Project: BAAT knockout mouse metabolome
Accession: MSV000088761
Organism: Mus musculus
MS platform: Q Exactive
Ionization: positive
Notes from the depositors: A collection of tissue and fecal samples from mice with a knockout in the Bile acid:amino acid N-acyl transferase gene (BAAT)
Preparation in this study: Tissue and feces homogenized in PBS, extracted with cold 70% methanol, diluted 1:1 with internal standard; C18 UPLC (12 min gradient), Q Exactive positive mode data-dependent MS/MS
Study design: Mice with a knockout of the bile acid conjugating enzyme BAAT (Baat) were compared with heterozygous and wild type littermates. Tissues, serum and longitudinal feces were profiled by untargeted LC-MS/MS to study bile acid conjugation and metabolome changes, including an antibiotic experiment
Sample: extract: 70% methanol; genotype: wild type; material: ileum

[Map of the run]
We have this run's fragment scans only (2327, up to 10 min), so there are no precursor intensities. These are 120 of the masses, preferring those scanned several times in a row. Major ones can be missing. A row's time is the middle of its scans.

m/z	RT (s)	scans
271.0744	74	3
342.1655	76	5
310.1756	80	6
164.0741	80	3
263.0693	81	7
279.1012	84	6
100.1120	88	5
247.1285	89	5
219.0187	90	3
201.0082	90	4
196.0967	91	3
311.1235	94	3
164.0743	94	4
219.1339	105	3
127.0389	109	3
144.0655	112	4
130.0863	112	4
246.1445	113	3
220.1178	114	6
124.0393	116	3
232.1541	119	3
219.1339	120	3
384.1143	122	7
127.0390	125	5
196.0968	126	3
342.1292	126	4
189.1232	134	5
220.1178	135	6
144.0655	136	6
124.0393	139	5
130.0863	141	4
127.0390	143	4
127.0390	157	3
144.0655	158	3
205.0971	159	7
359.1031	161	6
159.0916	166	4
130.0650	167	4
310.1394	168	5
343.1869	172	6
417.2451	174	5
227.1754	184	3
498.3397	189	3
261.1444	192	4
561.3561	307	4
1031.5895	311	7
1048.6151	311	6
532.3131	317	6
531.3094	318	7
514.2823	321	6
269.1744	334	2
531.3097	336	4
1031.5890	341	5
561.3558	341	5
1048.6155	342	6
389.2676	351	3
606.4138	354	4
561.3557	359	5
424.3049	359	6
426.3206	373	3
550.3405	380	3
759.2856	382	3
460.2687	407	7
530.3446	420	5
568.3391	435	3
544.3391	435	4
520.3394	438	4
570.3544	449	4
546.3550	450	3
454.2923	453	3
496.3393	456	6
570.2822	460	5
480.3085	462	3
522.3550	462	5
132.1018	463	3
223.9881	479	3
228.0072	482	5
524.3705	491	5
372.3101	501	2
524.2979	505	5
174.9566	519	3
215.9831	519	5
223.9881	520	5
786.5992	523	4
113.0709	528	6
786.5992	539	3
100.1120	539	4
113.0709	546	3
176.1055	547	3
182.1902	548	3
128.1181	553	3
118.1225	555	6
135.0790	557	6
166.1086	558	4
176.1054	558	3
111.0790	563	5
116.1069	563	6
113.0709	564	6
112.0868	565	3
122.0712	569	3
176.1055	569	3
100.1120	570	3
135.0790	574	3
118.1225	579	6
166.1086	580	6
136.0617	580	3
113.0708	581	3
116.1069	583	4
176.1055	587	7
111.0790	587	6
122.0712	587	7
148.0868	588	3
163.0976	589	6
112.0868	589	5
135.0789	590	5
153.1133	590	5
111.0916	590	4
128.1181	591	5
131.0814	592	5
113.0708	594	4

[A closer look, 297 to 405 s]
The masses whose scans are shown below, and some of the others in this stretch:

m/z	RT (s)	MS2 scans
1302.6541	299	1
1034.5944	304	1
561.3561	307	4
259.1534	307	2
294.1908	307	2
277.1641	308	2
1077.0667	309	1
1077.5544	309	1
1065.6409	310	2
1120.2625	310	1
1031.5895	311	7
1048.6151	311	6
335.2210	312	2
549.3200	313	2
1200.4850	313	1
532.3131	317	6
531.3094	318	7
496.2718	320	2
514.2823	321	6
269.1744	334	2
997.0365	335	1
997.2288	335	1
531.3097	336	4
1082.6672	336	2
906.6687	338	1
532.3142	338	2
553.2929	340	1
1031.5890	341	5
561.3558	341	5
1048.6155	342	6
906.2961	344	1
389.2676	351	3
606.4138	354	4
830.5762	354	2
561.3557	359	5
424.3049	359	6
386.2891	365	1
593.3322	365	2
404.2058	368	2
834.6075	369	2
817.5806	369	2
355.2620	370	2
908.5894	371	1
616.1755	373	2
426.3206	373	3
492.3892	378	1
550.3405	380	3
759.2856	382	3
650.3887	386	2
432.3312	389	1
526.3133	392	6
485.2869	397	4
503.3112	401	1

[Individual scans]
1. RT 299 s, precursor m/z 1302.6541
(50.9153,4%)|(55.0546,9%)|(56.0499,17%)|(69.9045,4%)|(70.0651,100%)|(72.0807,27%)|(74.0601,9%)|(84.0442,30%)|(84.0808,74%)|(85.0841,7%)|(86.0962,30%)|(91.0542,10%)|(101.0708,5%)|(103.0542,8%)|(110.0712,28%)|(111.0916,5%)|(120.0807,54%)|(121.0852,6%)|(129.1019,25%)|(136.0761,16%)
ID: By mass alone: 136.0761 C8H10NO+, 129.1019 C6H13N2O+, 120.0807 C8H10N+, 110.0712 C5H8N3+, 103.0542 C8H7+, 101.0708 C4H9N2O+, 91.0542 C7H7+, 86.0962 C5H12N+, 84.0808 C5H10N+, 84.0442 C4H6NO+, 74.0601 C3H8NO+, 72.0807 C4H10N+, 70.0651 C4H8N+, 56.0499 C3H6N+, 55.0546 C4H7+.

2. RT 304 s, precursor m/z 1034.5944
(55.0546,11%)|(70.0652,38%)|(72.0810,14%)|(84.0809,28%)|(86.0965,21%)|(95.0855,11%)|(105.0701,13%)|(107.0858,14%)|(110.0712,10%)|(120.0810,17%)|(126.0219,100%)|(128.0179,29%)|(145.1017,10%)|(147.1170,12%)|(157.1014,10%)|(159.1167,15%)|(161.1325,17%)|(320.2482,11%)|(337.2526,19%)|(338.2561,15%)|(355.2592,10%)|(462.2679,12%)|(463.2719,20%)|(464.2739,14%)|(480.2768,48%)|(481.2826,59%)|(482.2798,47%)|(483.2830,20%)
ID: Tentative composition C46H92N5O16S2+. Another ion of the same compound would help confirm this.
Fragment ions: m/z 55.0546 C4H7+; m/z 70.0652 C4H8N+; m/z 72.0810 C4H10N+; m/z 84.0809 C5H10N+; m/z 86.0965 C5H12N+; m/z 95.0855 C7H11+; m/z 105.0701 C8H9+; m/z 107.0858 C8H11+; m/z 110.0712 C5H8N3+; m/z 120.0810 C8H10N+; m/z 126.0219 C2H8NO3S+; m/z 128.0179 CH6NO6+; m/z 145.1017 C11H13+; m/z 147.1170 C11H15+; m/z 157.1014 C12H13+; m/z 159.1167 C12H15+; m/z 161.1325 C12H17+; m/z 320.2482 C14H34N5OS+; m/z 338.2561 C19H34N2O3+•; m/z 355.2592 C19H35N2O4+

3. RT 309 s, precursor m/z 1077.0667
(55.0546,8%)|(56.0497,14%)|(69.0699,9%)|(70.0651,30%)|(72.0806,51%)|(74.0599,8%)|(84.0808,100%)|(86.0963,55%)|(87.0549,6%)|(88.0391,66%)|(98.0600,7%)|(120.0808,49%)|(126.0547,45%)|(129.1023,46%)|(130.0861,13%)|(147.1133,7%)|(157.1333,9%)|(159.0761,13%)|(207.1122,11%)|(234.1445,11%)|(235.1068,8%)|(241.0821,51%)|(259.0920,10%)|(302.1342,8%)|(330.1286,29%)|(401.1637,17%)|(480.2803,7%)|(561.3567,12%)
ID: By mass alone: 159.0761 C6H11N2O3+, 157.1333 C8H17N2O+, 147.1133 C6H15N2O2+, 130.0861 C6H12NO2+, 129.1023 C6H13N2O+, 126.0547 C6H8NO2+, 120.0808 C8H10N+, 98.0600 C5H8NO+, 88.0391 C3H6NO2+, 87.0549 C3H7N2O+, 86.0963 C5H12N+, 84.0808 C5H10N+, 74.0599 C3H8NO+, 72.0806 C4H10N+, 70.0651 C4H8N+, 69.0699 C5H9+, 56.0497 C3H6N+, 55.0546 C4H7+.

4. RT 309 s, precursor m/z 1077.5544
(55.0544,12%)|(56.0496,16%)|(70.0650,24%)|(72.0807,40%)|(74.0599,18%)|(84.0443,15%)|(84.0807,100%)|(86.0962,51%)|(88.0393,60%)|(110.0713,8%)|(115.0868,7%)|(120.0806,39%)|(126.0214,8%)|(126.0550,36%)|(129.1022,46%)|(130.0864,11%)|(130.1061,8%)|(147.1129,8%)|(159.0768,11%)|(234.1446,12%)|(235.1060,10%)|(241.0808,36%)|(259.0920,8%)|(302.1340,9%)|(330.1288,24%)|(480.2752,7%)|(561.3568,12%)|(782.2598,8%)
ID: By mass alone: 159.0768 C6H11N2O3+, 147.1129 C6H15N2O2+, 130.0864 C6H12NO2+, 129.1022 C6H13N2O+, 126.0550 C6H8NO2+, 120.0806 C8H10N+, 115.0868 C5H11N2O+, 110.0713 C5H8N3+, 88.0393 C3H6NO2+, 86.0962 C5H12N+, 84.0807 C5H10N+, 84.0443 C4H6NO+, 74.0599 C3H8NO+, 72.0807 C4H10N+, 70.0650 C4H8N+, 56.0496 C3H6N+, 55.0544 C4H7+.

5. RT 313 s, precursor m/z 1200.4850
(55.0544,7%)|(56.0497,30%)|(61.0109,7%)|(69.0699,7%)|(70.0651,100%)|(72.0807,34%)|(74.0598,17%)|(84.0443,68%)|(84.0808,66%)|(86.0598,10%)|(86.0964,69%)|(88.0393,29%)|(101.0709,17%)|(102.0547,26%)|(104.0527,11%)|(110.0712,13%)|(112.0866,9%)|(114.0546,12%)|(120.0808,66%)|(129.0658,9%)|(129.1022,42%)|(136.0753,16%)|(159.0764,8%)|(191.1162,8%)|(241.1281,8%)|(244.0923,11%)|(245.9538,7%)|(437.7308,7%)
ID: By mass alone: 159.0764 C6H11N2O3+, 136.0753 C8H10NO+, 129.1022 C6H13N2O+, 129.0658 C5H9N2O2+, 120.0808 C8H10N+, 114.0546 C5H8NO2+, 112.0866 C5H10N3+, 110.0712 C5H8N3+, 102.0547 C4H8NO2+, 101.0709 C4H9N2O+, 88.0393 C3H6NO2+, 86.0964 C5H12N+, 86.0598 C4H8NO+, 84.0808 C5H10N+, 84.0443 C4H6NO+, 74.0598 C3H8NO+, 72.0807 C4H10N+, 70.0651 C4H8N+, 69.0699 C5H9+, 56.0497 C3H6N+, 55.0544 C4H7+.

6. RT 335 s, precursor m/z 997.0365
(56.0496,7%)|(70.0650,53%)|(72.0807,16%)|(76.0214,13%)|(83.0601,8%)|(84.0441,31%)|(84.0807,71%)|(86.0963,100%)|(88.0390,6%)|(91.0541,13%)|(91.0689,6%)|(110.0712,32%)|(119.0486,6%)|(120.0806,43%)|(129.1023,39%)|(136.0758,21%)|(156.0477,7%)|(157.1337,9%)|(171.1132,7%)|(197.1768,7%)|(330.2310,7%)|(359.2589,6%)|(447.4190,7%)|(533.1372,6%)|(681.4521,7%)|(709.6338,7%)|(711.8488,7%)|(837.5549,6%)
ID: By mass alone: 171.1132 C8H15N2O2+, 157.1337 C8H17N2O+, 136.0758 C8H10NO+, 129.1023 C6H13N2O+, 120.0806 C8H10N+, 110.0712 C5H8N3+, 91.0541 C7H7+, 88.0390 C3H6NO2+, 86.0963 C5H12N+, 84.0807 C5H10N+, 84.0441 C4H6NO+, 83.0601 C4H7N2+, 72.0807 C4H10N+, 70.0650 C4H8N+, 56.0496 C3H6N+.

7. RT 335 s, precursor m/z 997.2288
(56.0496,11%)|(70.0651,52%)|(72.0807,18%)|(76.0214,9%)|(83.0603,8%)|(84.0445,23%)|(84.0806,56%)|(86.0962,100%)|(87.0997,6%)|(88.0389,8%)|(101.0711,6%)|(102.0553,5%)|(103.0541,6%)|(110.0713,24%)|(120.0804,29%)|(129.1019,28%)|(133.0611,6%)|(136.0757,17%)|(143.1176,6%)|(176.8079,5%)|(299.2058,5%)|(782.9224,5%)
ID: By mass alone: 143.1176 C7H15N2O+, 136.0757 C8H10NO+, 129.1019 C6H13N2O+, 120.0804 C8H10N+, 110.0713 C5H8N3+, 103.0541 C8H7+, 102.0553 C4H8NO2+, 101.0711 C4H9N2O+, 88.0389 C3H6NO2+, 86.0962 C5H12N+, 84.0806 C5H10N+, 84.0445 C4H6NO+, 83.0603 C4H7N2+, 72.0807 C4H10N+, 70.0651 C4H8N+, 56.0496 C3H6N+.

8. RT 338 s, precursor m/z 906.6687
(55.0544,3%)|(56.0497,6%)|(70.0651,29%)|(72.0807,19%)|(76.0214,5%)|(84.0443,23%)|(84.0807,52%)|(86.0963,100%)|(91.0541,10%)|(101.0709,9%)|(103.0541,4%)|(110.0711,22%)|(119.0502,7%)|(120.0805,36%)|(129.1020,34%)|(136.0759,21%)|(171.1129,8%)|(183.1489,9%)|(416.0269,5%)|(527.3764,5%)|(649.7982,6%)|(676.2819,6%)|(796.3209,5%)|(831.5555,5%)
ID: By mass alone: 171.1129 C8H15N2O2+, 136.0759 C8H10NO+, 129.1020 C6H13N2O+, 120.0805 C8H10N+, 110.0711 C5H8N3+, 101.0709 C4H9N2O+, 91.0541 C7H7+, 86.0963 C5H12N+, 84.0807 C5H10N+, 84.0443 C4H6NO+, 72.0807 C4H10N+, 70.0651 C4H8N+, 56.0497 C3H6N+.

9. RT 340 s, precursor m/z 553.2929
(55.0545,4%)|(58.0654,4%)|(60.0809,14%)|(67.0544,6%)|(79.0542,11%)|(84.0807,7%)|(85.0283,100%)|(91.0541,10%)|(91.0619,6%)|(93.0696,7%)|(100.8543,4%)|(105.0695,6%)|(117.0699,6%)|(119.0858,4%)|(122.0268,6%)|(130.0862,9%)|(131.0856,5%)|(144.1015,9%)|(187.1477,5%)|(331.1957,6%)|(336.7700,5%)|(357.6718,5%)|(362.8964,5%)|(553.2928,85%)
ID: Tentative composition C26H46N2NaO7S+. Another ion of the same compound would help confirm this.
Fragment ions: m/z 58.0654 C3H8N+; m/z 60.0809 C3H10N+; m/z 67.0544 C5H7+; m/z 79.0542 C6H7+; m/z 84.0807 C5H10N+; m/z 85.0283 C4H5O2+; m/z 91.0541 C7H7+; m/z 93.0696 C7H9+; m/z 105.0695 C8H9+; m/z 117.0699 C9H9+; m/z 119.0858 C9H11+; m/z 122.0268 C3H8NO2S+; m/z 130.0862 C6H12NO2+; m/z 131.0856 C10H11+; m/z 144.1015 C7H14NO2+; m/z 187.1477 C14H19+; m/z 553.2928 C26H46N2NaO7S+ (precursor)

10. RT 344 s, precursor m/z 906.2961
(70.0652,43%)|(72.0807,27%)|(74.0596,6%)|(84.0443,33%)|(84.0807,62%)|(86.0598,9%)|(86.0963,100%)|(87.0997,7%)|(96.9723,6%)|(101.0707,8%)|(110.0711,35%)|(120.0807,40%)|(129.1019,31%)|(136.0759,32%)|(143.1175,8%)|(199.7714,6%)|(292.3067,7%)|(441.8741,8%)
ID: By mass alone: 143.1175 C7H15N2O+, 136.0759 C8H10NO+, 129.1019 C6H13N2O+, 120.0807 C8H10N+, 110.0711 C5H8N3+, 101.0707 C4H9N2O+, 86.0963 C5H12N+, 86.0598 C4H8NO+, 84.0807 C5H10N+, 84.0443 C4H6NO+, 74.0596 C3H8NO+, 72.0807 C4H10N+, 70.0652 C4H8N+.

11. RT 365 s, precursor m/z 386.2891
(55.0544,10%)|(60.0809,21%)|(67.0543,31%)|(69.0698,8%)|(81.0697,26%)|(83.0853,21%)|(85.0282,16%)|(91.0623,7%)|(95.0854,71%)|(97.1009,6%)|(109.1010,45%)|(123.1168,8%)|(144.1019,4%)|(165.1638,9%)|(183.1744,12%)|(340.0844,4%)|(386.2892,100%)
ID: The ion is C21H40NO5+.
Fragment ions: m/z 55.0544 C4H7+; m/z 60.0809 C3H10N+; m/z 67.0543 C5H7+; m/z 69.0698 C5H9+; m/z 81.0697 C6H9+; m/z 83.0853 C6H11+; m/z 85.0282 C4H5O2+; m/z 95.0854 C7H11+; m/z 97.1009 C7H13+; m/z 109.1010 C8H13+; m/z 123.1168 C9H15+; m/z 144.1019 C7H14NO2+; m/z 165.1638 C12H21+; m/z 183.1744 C12H23O+; m/z 386.2892 C21H40NO5+ (precursor)

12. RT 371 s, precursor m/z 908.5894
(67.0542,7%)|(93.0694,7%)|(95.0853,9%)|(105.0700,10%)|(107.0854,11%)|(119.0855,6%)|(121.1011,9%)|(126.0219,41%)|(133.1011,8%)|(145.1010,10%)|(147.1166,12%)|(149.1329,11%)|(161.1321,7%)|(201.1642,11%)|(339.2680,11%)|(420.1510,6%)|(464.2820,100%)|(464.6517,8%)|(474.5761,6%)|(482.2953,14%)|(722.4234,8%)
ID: By mass alone: 161.1321 C12H17+, 149.1329 C11H17+, 147.1166 C11H15+, 145.1010 C11H13+, 133.1011 C10H13+, 121.1011 C9H13+, 119.0855 C9H11+, 107.0854 C8H11+, 105.0700 C8H9+, 95.0853 C7H11+, 93.0694 C7H9+, 67.0542 C5H7+.

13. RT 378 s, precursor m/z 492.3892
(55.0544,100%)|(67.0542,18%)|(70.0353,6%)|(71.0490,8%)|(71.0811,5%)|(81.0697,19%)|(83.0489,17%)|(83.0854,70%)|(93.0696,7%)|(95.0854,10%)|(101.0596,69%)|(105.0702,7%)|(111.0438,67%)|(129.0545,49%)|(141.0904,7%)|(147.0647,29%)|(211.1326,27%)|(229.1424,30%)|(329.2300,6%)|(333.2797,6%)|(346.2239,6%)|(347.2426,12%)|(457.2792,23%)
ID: Ranked ion formulas (unconfirmed): C26H54NO7+ 0.80. The first would be C26H50O7 as [M+NH4]+. If C26H54NO7+: assigned ions: 347.2426 C18H35O6+, 229.1424 C12H21O4+, 211.1326 C12H19O3+, 147.0647 C6H11O4+, 141.0904 C8H13O2+, 129.0545 C6H9O3+, 111.0438 C6H7O2+, 105.0702 C8H9+, 101.0596 C5H9O2+, 95.0854 C7H11+, 93.0696 C7H9+, 83.0854 C6H11+, 83.0489 C5H7O+, 81.0697 C6H9+, 71.0490 C4H7O+, 67.0542 C5H7+, 55.0544 C4H7+.

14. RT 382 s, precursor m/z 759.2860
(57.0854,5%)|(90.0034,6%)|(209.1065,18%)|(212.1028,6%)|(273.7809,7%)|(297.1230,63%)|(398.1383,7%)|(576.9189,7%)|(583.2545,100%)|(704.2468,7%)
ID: Ranked ion formulas (unconfirmed): C39H43N4O12+ 0.15. Mass differences fit C6H8O6 to 583.2545.

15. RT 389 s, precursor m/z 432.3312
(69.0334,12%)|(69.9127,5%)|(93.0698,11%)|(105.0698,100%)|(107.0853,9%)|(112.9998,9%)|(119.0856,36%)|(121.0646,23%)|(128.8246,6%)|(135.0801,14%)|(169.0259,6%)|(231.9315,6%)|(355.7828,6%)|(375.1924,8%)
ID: Tentative composition C23H46NO6+. Another ion of the same compound would help confirm this.
Fragment ions: m/z 69.0334 C4H5O+; m/z 93.0698 C7H9+; m/z 105.0698 C8H9+; m/z 107.0853 C8H11+; m/z 119.0856 C9H11+; m/z 121.0646 C8H9O+; m/z 135.0801 C9H11O+

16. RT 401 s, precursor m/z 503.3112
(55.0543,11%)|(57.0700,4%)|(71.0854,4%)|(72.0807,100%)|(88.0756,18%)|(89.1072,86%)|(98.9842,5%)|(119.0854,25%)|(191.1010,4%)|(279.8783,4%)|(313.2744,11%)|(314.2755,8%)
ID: Ranked ion formulas (unconfirmed): C28H43N2O6+ 0.58. If C28H43N2O6+: peaks explained: 313.2744 C19H37O3+, 119.0854 C9H11+, 89.1072 C4H13N2+, 88.0756 C4H10NO+, 72.0807 C4H10N+, 71.0854 C5H11+, 57.0700 C4H9+, 55.0543 C4H7+.

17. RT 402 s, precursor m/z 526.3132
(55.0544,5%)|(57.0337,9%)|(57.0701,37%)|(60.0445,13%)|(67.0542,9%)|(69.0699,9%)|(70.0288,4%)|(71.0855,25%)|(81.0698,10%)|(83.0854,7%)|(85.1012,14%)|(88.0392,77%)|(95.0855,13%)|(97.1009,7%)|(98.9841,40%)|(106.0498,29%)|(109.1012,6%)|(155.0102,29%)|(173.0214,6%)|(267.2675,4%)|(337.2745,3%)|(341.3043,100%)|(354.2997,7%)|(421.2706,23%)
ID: A weak lead: LPS 18:0, C24H48NO9P, [M+H]+.
Fragment ions: m/z 55.0544 C4H7+; m/z 57.0337 C3H5O+; m/z 57.0701 C4H9+; m/z 60.0445 C2H6NO+; m/z 67.0542 C5H7+; m/z 69.0699 C5H9+; m/z 70.0288 C3H4NO+; m/z 71.0855 C5H11+; m/z 81.0698 C6H9+; m/z 83.0854 C6H11+; m/z 85.1012 C6H13+; m/z 88.0392 C3H6NO2+; m/z 95.0855 C7H11+; m/z 97.1009 C7H13+; m/z 98.9841 H4O4P+; m/z 106.0498 C3H8NO3+; m/z 109.1012 C8H13+; m/z 155.0102 C3H8O5P+; m/z 173.0214 C3H10O6P+; m/z 341.3043 C21H41O3+ (loss of C3H8NO6P); m/z 354.2997 C21H40NO3+ (loss of C3H9O6P); m/z 421.2706 C21H42O6P+ (loss of C3H7NO3)

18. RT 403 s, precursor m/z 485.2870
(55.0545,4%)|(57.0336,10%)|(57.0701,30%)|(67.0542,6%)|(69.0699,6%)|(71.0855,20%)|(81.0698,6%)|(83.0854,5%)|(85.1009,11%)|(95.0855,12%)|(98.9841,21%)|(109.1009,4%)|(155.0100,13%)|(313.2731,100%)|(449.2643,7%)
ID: A weak lead: LPG 16:0, C22H45O9P, [M+H]+.
Fragment ions: m/z 55.0545 C4H7+; m/z 57.0336 C3H5O+; m/z 57.0701 C4H9+; m/z 67.0542 C5H7+; m/z 69.0699 C5H9+; m/z 71.0855 C5H11+; m/z 81.0698 C6H9+; m/z 83.0854 C6H11+; m/z 85.1009 C6H13+; m/z 95.0855 C7H11+; m/z 98.9841 H4O4P+; m/z 155.0100 C3H8O5P+; m/z 313.2731 C19H37O3+ (loss of C3H9O6P); m/z 449.2643 C22H42O7P+ (loss of 2 H2O)

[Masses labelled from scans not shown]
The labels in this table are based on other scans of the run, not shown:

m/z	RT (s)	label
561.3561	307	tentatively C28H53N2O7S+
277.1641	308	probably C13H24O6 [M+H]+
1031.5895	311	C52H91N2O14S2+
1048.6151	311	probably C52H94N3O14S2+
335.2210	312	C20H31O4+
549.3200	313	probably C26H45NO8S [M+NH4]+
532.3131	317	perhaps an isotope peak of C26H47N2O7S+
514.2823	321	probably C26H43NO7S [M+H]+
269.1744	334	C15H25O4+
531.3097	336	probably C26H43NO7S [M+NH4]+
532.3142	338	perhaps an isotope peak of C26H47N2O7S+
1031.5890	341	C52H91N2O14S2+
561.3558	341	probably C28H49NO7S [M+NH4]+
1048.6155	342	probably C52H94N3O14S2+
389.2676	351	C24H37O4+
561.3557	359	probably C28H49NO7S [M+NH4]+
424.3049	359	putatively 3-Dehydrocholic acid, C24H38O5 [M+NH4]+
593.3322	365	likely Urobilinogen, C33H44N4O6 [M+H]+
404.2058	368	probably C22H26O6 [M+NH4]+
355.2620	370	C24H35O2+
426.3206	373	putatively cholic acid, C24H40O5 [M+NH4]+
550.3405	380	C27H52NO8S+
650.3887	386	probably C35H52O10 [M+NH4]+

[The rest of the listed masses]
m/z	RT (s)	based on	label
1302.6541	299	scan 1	no label
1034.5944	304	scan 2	tentatively C46H92N5O16S2+
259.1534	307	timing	probably [M+H-H2O]+ of the molecule that gives 277.1641 (C13H24O6)
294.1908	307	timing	probably [M+NH4]+ of the molecule that gives 277.1641 (C13H24O6)
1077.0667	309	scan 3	no label
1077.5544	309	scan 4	no label
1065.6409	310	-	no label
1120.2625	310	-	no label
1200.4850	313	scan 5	no label
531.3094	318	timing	probably [M+NH4]+ of the molecule that gives 514.2823 (C26H43NO7S)
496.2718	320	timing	probably [M+H-H2O]+ of the molecule that gives 514.2823 (C26H43NO7S)
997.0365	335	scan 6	no label
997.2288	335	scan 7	no label
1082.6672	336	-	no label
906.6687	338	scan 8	no label
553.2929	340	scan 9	tentatively C26H46N2NaO7S+
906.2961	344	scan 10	no label
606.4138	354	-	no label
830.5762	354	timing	probably [2M+NH4]+ of the molecule that gives 424.3049 (putatively 3-Dehydrocholic acid)
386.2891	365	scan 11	C21H40NO5+
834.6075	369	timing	probably [2M+NH4]+ of the molecule that gives 426.3206 (putatively cholic acid)
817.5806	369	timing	probably [2M+H]+ of the molecule that gives 426.3206 (putatively cholic acid)
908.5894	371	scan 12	no label
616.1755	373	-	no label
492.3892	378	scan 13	no label
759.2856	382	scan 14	no label
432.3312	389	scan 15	tentatively C23H46NO6+
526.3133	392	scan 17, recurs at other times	tentatively LPS 18:0, C24H48NO9P [M+H]+ (perhaps background, or a peak's tail)
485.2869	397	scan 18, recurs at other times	tentatively LPG 16:0, C22H45O9P [M+H]+ (perhaps background, or a peak's tail)
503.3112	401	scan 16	no label

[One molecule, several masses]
- At 308 s, 3 masses probably come from one molecule, C13H24O6: 277.1641 [M+H]+, 294.1908 [M+NH4]+ and 259.1534 [M+H-H2O]+.
- At 321 s, 3 masses probably come from one molecule, C26H43NO7S: 514.2823 [M+H]+, 531.3094 [M+NH4]+ and 496.2718 [M+H-H2O]+.
- At 359 s, 2 masses probably come from one molecule, putatively 3-Dehydrocholic acid (C24H38O5): 424.3049 [M+NH4]+ and 830.5762 [2M+NH4]+.
- At 373 s, 3 masses probably come from one molecule, putatively cholic acid (C24H40O5): 426.3206 [M+NH4]+, 817.5806 [2M+H]+ and 834.6075 [2M+NH4]+.